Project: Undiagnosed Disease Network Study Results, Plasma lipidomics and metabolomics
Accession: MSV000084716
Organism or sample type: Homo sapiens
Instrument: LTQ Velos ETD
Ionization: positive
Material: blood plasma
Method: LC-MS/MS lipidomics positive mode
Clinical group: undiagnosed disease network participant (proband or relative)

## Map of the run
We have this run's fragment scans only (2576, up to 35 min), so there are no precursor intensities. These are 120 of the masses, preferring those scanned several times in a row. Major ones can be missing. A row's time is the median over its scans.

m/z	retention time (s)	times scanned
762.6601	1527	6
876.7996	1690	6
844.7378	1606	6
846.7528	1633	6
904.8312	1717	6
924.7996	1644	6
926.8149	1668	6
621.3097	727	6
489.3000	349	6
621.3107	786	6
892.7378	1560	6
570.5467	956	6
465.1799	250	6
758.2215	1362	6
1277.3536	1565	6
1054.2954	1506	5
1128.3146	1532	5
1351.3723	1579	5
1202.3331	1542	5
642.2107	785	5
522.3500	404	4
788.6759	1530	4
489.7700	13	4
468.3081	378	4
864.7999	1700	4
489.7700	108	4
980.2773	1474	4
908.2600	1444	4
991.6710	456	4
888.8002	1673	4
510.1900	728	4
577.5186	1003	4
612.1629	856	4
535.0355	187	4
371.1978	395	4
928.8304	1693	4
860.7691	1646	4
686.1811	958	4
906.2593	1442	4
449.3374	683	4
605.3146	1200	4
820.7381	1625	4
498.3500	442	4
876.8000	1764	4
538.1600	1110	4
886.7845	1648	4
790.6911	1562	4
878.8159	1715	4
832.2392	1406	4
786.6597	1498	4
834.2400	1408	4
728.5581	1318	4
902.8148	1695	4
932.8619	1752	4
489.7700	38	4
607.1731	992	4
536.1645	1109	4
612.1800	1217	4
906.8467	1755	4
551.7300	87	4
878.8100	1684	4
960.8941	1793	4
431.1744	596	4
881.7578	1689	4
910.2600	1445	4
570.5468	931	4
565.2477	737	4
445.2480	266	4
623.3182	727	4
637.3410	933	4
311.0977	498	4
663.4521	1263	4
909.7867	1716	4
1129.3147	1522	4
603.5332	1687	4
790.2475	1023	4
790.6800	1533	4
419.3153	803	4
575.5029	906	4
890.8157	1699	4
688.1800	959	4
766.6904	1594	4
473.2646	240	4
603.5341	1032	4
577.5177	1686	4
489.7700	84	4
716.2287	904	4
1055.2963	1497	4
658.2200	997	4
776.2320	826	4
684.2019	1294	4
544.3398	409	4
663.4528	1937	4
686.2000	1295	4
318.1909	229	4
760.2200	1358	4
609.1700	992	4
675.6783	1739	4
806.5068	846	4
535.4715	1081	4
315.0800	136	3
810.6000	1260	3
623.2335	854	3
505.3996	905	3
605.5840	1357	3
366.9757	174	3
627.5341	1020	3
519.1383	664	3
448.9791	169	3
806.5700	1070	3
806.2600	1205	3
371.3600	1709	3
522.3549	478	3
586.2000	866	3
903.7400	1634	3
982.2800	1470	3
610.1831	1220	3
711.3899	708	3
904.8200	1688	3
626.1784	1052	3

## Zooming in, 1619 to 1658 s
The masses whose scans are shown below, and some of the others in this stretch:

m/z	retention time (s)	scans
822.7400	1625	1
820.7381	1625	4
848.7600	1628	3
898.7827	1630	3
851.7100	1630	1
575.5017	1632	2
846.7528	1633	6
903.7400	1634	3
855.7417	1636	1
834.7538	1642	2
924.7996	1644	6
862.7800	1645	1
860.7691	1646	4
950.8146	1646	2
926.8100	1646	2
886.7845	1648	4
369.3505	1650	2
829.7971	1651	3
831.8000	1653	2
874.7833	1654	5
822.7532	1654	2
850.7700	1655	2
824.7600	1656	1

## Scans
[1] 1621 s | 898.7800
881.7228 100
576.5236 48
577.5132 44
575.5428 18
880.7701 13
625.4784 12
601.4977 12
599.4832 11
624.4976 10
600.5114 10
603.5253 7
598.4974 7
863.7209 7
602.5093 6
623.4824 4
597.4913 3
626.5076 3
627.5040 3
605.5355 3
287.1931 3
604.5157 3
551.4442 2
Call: Ion formula C57H104NO6+; adduct and structure open. A better scan would help confirm this. Much of the strong signal is not assigned to this ion.

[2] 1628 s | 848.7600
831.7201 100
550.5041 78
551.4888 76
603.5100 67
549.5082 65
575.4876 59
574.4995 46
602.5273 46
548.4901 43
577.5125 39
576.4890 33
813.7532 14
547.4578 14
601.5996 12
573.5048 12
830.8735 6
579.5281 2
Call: Best ion formula, uncertain: C53H100NO6+. The selected precursor is its M+2 isotope peak.

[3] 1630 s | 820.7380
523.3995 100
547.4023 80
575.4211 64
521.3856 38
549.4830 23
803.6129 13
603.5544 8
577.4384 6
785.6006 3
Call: Best ion formula, uncertain: C51H98NO6+. A better scan would help confirm this. Much of the strong signal is not assigned to this ion.

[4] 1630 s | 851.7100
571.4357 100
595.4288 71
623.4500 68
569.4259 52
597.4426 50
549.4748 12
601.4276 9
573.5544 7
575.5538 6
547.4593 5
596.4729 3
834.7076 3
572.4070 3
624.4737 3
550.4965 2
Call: Best ion formula, uncertain: C55H95O6+. A better scan would help confirm this.

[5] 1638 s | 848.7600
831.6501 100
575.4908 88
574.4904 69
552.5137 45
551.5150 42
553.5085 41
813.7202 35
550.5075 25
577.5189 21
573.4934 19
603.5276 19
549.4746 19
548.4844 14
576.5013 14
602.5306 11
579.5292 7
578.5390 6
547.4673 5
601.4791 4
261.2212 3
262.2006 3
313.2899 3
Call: Ion formula C53H100NO6+; adduct and structure open. The selected precursor is its M+2 isotope peak.

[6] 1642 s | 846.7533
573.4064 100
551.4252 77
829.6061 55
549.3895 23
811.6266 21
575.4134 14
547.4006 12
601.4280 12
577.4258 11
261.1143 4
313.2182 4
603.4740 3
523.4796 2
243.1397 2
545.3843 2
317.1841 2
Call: Best ion formula, uncertain: C53H100NO6+. Much of the strong signal is not assigned to this ion.

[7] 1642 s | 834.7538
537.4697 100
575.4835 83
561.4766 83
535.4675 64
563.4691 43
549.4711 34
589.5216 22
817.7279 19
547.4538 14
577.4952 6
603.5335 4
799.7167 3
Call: Ion formula C52H100NO6+; adduct and structure open.

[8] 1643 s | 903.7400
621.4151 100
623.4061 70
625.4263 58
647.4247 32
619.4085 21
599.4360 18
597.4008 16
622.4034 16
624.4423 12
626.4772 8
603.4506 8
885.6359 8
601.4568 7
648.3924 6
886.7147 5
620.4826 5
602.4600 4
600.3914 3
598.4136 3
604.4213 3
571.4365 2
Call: Ion formula C57H100NaO6+; adduct and structure open. A better scan would help confirm this.

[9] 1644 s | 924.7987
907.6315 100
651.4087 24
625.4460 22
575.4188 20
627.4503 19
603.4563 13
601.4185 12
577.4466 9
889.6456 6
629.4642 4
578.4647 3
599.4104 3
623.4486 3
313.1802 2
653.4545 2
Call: Best ion formula, uncertain: C59H106NO6+. Much of the strong signal is not assigned to this ion.

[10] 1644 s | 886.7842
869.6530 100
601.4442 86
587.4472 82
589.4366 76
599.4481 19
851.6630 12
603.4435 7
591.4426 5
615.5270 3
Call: Best ion formula, uncertain: C56H104NO6+. A better scan would help confirm this. Much of the strong signal is not assigned to this ion.

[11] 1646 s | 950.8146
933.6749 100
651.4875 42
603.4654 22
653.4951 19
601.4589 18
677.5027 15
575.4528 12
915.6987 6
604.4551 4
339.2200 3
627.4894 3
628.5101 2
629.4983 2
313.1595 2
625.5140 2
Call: Best ion formula, uncertain: C61H108NO6+. A better scan would help confirm this. Much of the strong signal is not assigned to this ion.

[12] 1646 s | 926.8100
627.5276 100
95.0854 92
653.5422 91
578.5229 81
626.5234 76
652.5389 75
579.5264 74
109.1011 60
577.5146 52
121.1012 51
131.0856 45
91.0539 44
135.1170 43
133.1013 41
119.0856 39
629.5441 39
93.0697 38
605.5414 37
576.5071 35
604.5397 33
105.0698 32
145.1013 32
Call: Best ion formula, uncertain: C59H106NO6+. The selected precursor is its M+2 isotope peak.

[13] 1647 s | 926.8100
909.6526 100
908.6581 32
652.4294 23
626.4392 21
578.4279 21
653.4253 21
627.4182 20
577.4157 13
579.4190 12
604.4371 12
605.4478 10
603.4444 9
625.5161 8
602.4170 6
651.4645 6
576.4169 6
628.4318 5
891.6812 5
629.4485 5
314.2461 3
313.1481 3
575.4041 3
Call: Best ion formula, uncertain: C59H106NO6+. The selected precursor is its M+2 isotope peak.

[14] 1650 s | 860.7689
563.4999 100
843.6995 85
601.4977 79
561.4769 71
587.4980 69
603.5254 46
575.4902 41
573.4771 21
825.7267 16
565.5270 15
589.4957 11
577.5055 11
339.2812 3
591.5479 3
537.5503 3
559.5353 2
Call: Ion formula C54H102NO6+; adduct and structure open.

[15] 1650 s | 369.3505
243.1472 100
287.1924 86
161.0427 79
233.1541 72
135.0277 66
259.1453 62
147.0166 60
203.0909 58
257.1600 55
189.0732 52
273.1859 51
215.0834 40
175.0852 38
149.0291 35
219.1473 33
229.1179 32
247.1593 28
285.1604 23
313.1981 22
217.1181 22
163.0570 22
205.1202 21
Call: Ion formula C27H45+; adduct and structure open. A better scan would help confirm this. Much of the strong signal is not assigned to this ion.

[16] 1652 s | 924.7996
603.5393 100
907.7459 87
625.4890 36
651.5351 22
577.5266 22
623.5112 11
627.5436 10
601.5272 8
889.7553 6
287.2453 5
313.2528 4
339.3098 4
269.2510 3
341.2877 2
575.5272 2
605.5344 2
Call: Ion formula C59H106NO6+; adduct and structure open.

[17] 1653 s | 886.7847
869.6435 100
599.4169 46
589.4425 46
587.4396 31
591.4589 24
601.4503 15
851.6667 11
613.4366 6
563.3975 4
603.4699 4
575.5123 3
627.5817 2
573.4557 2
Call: Ion formula C56H104NO6+; adduct and structure open. A better scan would help confirm this. Much of the strong signal is not assigned to this ion.

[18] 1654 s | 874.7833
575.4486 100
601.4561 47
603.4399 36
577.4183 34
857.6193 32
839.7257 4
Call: Best ion formula, uncertain: C55H104NO6+. A better scan would help confirm this. Much of the strong signal is not assigned to this ion.

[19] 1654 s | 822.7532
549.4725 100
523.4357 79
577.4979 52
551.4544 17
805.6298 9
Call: Best ion formula, uncertain: C51H100NO6+. A better scan would help confirm this.

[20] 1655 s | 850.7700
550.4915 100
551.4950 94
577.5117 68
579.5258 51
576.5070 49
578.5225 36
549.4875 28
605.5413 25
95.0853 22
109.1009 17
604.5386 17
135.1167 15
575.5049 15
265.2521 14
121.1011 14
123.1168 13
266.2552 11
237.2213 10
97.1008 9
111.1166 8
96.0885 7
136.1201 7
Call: Low-mass fragments fit 135.1167 C10H15+, 123.1168 C9H15+, 121.1011 C9H13+, 111.1166 C8H15+, 109.1009 C8H13+, 97.1008 C7H13+, 95.0853 C7H11+. Formula: undetermined. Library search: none.

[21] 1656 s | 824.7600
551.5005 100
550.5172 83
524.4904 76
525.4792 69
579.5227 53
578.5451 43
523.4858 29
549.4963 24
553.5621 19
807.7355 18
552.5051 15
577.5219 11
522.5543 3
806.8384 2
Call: Ion formula C51H100NO6+; adduct and structure open. The selected precursor is its M+2 isotope peak.

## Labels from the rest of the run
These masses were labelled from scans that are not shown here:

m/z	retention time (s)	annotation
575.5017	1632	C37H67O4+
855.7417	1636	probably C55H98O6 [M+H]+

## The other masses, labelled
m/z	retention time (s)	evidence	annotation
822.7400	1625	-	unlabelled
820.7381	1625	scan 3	tentatively C51H98NO6+ (the spectrum may be mixed)
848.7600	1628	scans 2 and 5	perhaps an isotope peak of C53H100NO6+
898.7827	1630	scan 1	probably C57H104NO6+ (the spectrum may be mixed)
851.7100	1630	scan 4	tentatively C55H95O6+
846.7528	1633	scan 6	tentatively C53H100NO6+ (the spectrum may be mixed)
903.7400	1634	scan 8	probably C57H100NaO6+
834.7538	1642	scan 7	probably C52H100NO6+
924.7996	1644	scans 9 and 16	tentatively C59H106NO6+ (the spectrum may be mixed)
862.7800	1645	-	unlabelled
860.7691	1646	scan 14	probably C54H102NO6+
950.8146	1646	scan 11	tentatively C61H108NO6+ (the spectrum may be mixed)
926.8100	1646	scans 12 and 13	perhaps an isotope peak of C59H106NO6+
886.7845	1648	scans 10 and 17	tentatively C56H104NO6+ (the spectrum may be mixed)
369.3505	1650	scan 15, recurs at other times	probably C27H45+ (the spectrum may be mixed) (perhaps background, or a peak's tail)
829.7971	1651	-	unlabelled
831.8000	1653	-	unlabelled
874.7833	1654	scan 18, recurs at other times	tentatively C55H104NO6+ (the spectrum may be mixed) (perhaps background, or a peak's tail)
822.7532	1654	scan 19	tentatively C51H100NO6+
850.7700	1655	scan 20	unlabelled
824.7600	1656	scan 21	perhaps an isotope peak of C51H100NO6+